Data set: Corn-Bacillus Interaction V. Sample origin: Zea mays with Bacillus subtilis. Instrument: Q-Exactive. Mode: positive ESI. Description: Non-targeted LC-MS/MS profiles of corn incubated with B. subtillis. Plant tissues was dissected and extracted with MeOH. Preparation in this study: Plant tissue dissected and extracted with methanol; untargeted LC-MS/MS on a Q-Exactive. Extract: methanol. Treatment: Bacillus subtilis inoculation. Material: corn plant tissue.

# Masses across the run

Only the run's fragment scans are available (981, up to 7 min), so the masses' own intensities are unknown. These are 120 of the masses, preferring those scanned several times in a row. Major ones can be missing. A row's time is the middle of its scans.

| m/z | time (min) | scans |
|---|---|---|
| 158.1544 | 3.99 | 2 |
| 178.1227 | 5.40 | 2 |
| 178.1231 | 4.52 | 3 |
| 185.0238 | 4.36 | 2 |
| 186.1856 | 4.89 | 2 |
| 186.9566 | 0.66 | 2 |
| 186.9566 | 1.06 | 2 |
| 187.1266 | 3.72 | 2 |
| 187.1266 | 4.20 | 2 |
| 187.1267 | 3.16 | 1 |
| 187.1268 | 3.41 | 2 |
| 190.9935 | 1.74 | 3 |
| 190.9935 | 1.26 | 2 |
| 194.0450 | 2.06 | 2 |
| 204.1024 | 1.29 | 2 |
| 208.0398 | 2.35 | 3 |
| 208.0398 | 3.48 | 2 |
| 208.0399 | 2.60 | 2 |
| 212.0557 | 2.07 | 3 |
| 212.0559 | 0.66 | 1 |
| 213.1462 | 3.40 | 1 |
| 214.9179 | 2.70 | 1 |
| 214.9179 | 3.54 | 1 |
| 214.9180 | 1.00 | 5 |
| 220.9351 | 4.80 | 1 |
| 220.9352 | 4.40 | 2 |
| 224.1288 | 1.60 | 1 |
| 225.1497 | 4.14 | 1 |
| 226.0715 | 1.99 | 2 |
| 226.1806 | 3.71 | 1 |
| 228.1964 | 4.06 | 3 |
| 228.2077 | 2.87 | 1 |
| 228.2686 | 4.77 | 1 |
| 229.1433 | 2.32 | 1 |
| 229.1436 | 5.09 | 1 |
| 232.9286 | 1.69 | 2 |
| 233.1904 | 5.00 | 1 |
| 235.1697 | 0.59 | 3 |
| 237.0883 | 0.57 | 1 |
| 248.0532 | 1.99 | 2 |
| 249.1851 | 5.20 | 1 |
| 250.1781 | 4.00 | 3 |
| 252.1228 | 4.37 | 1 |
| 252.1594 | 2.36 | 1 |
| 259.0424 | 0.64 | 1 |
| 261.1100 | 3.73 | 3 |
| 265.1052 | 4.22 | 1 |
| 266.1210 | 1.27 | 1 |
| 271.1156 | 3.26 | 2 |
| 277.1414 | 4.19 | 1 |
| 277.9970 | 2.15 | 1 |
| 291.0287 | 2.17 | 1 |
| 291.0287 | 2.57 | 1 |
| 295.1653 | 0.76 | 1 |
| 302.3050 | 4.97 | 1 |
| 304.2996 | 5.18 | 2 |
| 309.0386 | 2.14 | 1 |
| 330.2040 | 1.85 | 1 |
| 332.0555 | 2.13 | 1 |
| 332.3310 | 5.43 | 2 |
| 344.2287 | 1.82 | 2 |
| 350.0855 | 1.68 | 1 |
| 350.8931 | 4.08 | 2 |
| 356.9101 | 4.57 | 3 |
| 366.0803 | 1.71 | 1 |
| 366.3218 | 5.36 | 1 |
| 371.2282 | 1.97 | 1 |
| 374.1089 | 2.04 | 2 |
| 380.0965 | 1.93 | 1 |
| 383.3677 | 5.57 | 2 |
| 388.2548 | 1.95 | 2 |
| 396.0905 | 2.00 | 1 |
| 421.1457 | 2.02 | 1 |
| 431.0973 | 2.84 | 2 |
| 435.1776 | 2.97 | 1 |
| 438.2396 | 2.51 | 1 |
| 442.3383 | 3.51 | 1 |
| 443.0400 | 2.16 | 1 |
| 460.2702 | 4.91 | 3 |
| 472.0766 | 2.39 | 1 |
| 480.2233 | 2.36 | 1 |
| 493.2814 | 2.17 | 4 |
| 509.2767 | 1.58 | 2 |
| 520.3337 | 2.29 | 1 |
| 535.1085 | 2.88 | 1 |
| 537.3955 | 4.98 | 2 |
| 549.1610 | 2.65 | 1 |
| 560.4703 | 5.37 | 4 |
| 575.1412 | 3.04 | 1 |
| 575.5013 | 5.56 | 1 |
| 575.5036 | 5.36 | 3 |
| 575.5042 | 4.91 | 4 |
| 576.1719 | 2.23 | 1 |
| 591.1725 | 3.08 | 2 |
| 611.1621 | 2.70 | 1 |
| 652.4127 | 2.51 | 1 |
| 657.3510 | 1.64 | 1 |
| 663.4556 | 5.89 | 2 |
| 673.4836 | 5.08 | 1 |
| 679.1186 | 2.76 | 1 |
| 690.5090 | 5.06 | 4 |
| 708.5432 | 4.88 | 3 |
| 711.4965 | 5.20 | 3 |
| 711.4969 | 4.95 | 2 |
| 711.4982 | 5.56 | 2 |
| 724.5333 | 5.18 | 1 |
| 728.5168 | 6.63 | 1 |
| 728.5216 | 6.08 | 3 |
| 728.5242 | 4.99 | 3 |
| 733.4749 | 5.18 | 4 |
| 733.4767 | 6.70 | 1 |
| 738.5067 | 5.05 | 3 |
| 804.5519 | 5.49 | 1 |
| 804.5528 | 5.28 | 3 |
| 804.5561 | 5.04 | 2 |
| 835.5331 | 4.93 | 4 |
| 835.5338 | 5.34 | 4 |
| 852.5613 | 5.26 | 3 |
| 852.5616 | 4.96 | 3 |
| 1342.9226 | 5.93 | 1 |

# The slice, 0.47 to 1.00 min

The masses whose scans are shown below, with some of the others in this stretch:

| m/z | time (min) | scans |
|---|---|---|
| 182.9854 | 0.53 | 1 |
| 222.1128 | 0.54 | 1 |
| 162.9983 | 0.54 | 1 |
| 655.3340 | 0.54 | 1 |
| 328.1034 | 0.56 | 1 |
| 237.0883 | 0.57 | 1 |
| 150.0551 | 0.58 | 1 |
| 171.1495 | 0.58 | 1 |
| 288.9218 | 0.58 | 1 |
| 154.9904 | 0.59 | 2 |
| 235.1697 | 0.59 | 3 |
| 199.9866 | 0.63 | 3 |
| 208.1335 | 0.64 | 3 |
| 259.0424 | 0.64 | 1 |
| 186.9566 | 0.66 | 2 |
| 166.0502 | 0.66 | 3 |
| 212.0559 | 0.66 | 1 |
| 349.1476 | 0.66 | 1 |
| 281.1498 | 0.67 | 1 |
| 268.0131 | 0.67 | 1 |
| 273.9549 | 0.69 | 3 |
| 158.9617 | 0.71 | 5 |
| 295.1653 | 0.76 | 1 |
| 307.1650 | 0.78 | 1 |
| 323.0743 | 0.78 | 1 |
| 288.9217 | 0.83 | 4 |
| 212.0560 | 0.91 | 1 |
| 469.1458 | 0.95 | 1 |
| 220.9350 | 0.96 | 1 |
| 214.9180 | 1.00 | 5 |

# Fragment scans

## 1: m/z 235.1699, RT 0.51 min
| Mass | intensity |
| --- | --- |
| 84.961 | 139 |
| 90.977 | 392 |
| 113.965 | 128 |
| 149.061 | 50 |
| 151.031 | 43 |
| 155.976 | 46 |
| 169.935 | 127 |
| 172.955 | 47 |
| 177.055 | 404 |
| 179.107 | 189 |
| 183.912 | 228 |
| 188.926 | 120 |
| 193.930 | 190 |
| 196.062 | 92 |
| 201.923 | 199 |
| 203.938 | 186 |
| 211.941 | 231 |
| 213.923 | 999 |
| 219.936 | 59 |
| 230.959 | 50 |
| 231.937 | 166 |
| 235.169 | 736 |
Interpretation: Tentative composition C15H23O2+. A better scan would help confirm this. Some main peaks are unassigned, so the spectrum may be mixed.

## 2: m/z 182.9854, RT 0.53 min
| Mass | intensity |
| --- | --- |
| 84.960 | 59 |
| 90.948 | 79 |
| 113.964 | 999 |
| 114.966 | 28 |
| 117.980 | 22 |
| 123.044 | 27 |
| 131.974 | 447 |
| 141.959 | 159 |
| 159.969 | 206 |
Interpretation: Reads as inorganic or metal-containing ion. (p = 0.80)

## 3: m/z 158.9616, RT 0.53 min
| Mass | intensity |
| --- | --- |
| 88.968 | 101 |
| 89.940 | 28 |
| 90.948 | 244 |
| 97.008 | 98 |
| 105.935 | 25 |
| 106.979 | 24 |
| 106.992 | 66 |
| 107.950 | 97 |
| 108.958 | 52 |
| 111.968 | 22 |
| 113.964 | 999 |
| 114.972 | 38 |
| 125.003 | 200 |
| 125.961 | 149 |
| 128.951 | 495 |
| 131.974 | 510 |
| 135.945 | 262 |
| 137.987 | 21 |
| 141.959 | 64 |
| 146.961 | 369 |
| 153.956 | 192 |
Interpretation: Reads as salt cluster ion. (p = 0.80)

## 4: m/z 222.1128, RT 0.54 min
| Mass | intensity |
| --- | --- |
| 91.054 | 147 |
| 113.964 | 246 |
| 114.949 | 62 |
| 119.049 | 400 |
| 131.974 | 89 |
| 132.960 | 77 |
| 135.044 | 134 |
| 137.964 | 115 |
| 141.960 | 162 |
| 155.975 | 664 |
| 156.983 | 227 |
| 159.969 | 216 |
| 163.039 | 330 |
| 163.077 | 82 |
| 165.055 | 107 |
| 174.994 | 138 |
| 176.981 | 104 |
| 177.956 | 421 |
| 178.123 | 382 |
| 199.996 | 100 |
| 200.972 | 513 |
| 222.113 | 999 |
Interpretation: Composition C12H16NO3+; not identified further. Some main peaks are unassigned, so the spectrum may be mixed.

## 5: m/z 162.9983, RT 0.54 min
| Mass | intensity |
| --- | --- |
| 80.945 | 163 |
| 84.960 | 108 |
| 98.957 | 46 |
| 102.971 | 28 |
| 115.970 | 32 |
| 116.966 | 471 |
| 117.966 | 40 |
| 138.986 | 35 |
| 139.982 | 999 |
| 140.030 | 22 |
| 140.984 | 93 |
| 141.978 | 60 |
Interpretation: Reads as inorganic or metal-containing ion. (p = 0.80)

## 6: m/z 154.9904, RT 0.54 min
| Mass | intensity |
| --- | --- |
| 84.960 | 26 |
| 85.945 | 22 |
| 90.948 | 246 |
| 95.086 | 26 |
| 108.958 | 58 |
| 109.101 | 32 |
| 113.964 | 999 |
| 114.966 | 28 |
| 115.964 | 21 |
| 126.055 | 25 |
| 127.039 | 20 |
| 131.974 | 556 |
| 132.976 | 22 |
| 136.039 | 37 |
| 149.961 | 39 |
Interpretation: Reads as inorganic or metal-containing ion. (p = 0.80)

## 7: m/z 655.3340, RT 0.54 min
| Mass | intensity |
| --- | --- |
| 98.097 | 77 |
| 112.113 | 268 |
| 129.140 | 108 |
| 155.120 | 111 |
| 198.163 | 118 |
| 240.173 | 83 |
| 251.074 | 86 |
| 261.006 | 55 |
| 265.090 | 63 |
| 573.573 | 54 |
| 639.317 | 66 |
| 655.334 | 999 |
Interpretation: Composition C34H47N4O9+; not identified further. A better scan would help confirm this.

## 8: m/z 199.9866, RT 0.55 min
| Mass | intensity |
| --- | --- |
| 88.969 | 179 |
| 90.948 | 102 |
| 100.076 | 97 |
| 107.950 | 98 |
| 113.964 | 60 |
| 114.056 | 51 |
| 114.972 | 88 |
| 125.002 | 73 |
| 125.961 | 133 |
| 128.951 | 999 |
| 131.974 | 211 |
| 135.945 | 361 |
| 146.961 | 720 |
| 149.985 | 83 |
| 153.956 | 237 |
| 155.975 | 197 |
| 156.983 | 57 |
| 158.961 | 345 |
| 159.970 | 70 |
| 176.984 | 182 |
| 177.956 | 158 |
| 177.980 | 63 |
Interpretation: Reads as inorganic or metal-containing ion. (p = 0.80)

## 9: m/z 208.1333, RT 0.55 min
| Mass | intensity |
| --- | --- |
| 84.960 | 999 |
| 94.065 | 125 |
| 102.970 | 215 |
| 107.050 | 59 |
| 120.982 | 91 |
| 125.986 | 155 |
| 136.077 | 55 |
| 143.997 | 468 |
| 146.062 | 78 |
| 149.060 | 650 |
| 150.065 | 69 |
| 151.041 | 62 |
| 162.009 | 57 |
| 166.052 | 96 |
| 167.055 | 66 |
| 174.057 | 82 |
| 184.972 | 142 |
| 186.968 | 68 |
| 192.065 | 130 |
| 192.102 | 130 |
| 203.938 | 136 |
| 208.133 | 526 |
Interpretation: Tentative composition C12H18NO2+. Some main peaks are unassigned, so the spectrum may be mixed.

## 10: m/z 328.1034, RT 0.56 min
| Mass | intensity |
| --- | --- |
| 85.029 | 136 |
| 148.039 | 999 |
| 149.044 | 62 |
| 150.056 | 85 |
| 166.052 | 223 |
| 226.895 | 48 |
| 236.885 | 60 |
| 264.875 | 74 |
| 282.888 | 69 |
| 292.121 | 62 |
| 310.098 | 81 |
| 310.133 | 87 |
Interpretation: Tentative composition C14H18NO8+. This spectrum alone may not be enough to confirm it. (p = 0.76).
Peak formulas, by exact mass: 85.029: C4H5O2+; 148.039: C8H6NO2+ (C6H12O6 lost)

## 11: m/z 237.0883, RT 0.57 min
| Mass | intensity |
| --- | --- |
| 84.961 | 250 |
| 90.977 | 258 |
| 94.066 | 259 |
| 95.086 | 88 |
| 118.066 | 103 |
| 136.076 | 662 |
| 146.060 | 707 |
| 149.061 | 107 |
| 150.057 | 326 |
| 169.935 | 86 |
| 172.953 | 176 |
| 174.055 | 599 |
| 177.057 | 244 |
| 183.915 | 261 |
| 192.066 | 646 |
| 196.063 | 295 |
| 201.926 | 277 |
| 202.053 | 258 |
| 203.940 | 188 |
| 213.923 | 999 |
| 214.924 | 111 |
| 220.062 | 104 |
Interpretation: Composition C11H13N2O4+; not identified further. A better scan would help confirm this.

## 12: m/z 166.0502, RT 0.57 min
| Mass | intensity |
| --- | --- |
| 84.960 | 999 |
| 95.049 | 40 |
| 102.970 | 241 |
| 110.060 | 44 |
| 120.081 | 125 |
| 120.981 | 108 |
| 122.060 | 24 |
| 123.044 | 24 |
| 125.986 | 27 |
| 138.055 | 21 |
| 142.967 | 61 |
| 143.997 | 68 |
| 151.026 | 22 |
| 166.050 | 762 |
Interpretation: Probably not a sample metabolite as such: calcium adduct ion, CaC2H12N3O3+. (p = 0.59)

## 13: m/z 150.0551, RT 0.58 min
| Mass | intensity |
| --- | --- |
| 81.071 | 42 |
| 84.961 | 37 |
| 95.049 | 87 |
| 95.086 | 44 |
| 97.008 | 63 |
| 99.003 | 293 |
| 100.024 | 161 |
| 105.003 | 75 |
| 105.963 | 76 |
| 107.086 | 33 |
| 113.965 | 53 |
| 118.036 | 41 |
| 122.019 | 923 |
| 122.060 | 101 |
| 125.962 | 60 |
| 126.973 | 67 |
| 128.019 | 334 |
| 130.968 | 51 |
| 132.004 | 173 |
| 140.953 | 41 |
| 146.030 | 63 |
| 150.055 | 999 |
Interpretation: Composition C8H8NO2+; not identified further. A better scan would help confirm this.

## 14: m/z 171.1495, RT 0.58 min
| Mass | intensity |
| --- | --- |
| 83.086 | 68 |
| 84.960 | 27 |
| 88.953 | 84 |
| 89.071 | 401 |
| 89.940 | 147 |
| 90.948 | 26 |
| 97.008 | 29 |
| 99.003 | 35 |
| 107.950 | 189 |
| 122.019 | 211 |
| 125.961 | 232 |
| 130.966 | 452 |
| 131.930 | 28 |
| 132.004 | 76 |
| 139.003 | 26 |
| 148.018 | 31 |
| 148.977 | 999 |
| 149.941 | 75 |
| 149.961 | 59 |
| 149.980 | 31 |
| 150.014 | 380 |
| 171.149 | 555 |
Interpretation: Tentative composition C9H19N2O+. This spectrum alone may not be enough to confirm it. Some main peaks are unassigned, so the spectrum may be mixed.

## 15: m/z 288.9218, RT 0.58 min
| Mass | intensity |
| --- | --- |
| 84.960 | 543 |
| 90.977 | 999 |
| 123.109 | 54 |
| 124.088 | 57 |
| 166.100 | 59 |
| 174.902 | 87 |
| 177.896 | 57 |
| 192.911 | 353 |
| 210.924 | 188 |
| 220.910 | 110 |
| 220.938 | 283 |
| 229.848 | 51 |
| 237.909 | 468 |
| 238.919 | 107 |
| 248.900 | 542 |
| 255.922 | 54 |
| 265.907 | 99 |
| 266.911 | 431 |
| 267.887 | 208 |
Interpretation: Reads as inorganic or metal-containing ion. (p = 0.80)

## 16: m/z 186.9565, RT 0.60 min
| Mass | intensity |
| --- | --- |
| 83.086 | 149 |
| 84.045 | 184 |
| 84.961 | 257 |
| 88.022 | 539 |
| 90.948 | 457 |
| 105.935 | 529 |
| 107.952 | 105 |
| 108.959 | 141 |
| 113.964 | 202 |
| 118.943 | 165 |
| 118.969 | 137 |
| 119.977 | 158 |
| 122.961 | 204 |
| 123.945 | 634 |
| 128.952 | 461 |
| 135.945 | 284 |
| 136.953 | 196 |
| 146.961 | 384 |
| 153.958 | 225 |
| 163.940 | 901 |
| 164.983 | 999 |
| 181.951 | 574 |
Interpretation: Reads as inorganic or metal-containing ion. (p = 0.80)

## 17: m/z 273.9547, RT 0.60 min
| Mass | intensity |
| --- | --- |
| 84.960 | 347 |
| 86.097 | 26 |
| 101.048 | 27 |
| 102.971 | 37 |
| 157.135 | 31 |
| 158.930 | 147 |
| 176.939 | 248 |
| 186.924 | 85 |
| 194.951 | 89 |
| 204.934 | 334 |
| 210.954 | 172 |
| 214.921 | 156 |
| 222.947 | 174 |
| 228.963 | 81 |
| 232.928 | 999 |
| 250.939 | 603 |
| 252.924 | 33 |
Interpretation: Reads as inorganic or metal-containing ion. (p = 0.80)

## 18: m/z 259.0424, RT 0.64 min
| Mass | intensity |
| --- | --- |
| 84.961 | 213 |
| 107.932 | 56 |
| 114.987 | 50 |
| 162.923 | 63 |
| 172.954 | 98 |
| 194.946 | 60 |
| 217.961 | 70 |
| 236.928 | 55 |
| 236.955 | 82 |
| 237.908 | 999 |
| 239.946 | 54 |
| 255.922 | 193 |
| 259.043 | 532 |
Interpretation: Reads as inorganic or metal-containing ion. (p = 0.65)

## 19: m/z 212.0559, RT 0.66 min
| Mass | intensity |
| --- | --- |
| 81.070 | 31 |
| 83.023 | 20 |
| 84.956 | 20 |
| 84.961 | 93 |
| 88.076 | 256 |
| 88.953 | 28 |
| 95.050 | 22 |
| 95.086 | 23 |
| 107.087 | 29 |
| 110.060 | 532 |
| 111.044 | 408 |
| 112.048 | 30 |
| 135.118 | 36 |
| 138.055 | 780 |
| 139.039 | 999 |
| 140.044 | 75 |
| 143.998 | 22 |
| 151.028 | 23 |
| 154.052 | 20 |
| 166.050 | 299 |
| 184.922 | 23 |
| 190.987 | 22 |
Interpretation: Likely DIMBOA, COc1ccc2c(c1)OC(O)C(=O)N2O (C9H9NO5, [M+H]+). (p = 0.73).
Structure candidates for C9H9NO5 [M+H]+, most likely first: 73% DIMBOA, COc1ccc2c(c1)OC(O)C(=O)N2O; 3% 2,5-dihydroxy-7-methoxy-4H-1,4-benzoxazin-3-one, COc1cc(O)c2c(c1)OC(O)C(=O)N2; 24% other
Peak formulas, by exact mass: 110.060: C6H8NO+ (C3H2O4 lost); 111.044: C6H7O2+ (C3H3NO3 lost); 138.055: C7H8NO2+ (C2H2O3 lost); 139.039: C7H7O3+ (C2H3NO2 lost); 166.050: C8H8NO3+ (CH2O2 lost)

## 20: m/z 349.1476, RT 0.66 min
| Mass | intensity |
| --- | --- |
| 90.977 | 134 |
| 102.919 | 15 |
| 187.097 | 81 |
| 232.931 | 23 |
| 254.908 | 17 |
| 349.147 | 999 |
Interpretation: Tentative composition C13H26NaO9+. A better scan would help confirm this.

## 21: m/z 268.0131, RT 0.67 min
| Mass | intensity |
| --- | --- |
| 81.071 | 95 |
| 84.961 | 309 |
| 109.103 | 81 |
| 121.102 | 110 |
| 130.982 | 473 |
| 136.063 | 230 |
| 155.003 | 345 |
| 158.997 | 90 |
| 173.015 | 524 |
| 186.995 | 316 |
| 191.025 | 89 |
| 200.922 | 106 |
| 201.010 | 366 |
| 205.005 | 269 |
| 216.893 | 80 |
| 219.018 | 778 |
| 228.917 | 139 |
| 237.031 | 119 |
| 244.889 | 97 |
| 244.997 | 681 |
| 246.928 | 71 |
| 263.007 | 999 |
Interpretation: Probably not a sample metabolite as such: calcium adduct ion, CaC10H9N2O3Na+. (p = 0.62)

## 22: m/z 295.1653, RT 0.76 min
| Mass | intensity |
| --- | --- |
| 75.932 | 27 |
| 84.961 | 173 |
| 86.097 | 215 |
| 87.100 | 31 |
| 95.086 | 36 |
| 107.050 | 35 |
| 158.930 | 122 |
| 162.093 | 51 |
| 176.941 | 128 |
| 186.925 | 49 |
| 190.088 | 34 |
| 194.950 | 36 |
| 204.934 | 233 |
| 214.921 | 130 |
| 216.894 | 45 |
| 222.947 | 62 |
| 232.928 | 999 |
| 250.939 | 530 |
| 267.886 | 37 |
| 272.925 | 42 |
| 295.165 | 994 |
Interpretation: Tentative composition C15H23N2O4+. A better scan would help confirm this. Some main peaks are unassigned, so the spectrum may be mixed.

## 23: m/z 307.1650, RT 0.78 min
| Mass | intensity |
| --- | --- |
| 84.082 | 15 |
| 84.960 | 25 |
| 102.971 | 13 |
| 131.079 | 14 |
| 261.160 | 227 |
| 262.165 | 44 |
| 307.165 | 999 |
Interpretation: Tentative composition C16H23N2O4+. A better scan would help confirm this. (p = 0.83).
Peak formulas, by exact mass: 261.160: C15H21N2O2+ (CH2O2 lost); 307.165: C16H23N2O4+ (precursor)

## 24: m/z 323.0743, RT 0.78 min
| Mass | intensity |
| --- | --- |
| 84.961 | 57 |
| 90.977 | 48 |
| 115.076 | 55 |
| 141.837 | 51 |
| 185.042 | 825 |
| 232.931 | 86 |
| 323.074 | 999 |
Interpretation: Tentative composition C13H16NaO8+. (p = 0.54).
Structure candidates for C13H16O8 [M+Na]+, most likely first: 8% 1-(4-Hydroxybenzoyl)glucose, O=C(OC1OC(CO)C(O)C(O)C1O)c1ccc(O)cc1; 8% Benzoic acid + 1O, O-Hex, O=C(O)c1ccccc1OC1OC(CO)C(O)C(O)C1O; 6% O=C(O)c1cccc(OC2OC(CO)C(O)C(O)C2O)c1; 5% glucosyl salicylate, O=C(OC1OC(CO)C(O)C(O)C1O)c1ccccc1O; 3% O=C(O)c1ccccc1OC1(O)COC(CO)C(O)C1O; 70% other
Peak formulas, by exact mass: 115.076: C6H11O2+; 185.042: C6H10NaO5+ (C7H6O3 lost); 323.074: C13H16NaO8+ (precursor)

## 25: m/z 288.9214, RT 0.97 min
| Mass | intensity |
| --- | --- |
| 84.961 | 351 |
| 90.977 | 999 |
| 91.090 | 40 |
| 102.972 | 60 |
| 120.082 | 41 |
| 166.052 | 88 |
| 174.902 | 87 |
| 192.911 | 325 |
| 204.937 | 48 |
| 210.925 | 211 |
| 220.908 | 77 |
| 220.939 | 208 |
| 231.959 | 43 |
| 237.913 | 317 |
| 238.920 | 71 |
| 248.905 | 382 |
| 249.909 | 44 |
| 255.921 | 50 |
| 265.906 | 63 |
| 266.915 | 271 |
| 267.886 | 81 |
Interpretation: Reads as inorganic or metal-containing ion. (p = 0.80)

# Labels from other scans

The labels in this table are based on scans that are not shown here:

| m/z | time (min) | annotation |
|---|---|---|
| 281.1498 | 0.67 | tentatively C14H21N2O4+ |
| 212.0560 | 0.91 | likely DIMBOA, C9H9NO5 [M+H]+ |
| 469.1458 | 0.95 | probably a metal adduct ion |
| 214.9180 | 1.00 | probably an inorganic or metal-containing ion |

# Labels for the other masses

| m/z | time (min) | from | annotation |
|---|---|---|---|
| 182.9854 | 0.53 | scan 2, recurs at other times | probably an inorganic or metal-containing ion (perhaps background, or a peak's tail) |
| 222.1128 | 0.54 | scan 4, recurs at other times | probably C12H16NO3+ (the spectrum may be mixed) (perhaps background, or a peak's tail) |
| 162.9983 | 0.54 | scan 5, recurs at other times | probably an inorganic or metal-containing ion (perhaps background, or a peak's tail) |
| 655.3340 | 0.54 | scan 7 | probably C34H47N4O9+ |
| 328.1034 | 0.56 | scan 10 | tentatively C14H18NO8+ |
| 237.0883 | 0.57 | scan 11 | probably C11H13N2O4+ |
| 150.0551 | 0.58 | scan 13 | probably C8H8NO2+ |
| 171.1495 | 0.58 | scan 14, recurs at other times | tentatively C9H19N2O+ (the spectrum may be mixed) (perhaps background, or a peak's tail) |
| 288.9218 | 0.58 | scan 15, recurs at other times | probably an inorganic or metal-containing ion (perhaps background, or a peak's tail) |
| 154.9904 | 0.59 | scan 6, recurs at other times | probably an inorganic or metal-containing ion (perhaps background, or a peak's tail) |
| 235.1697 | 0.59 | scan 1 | tentatively C15H23O2+ (the spectrum may be mixed) |
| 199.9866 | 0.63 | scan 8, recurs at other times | probably an inorganic or metal-containing ion (perhaps background, or a peak's tail) |
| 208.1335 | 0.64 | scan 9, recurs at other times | tentatively C12H18NO2+ (the spectrum may be mixed) (perhaps background, or a peak's tail) |
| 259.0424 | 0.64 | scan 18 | probably an inorganic or metal-containing ion |
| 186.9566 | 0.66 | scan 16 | probably an inorganic or metal-containing ion |
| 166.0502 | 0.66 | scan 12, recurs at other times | probably a calcium adduct ion (perhaps background, or a peak's tail) |
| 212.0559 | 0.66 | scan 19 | likely DIMBOA, C9H9NO5 [M+H]+ |
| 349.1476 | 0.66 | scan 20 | tentatively C13H26NaO9+ |
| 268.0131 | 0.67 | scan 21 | probably a calcium adduct ion |
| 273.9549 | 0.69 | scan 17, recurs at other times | probably an inorganic or metal-containing ion (perhaps background, or a peak's tail) |
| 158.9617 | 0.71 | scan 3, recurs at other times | probably a salt cluster ion (perhaps background, or a peak's tail) |
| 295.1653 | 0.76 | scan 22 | tentatively C15H23N2O4+ (the spectrum may be mixed) |
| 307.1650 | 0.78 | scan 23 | tentatively C16H23N2O4+ |
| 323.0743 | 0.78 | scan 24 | tentatively C13H16NaO8+ |
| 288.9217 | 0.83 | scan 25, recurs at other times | probably an inorganic or metal-containing ion (perhaps background, or a peak's tail) |
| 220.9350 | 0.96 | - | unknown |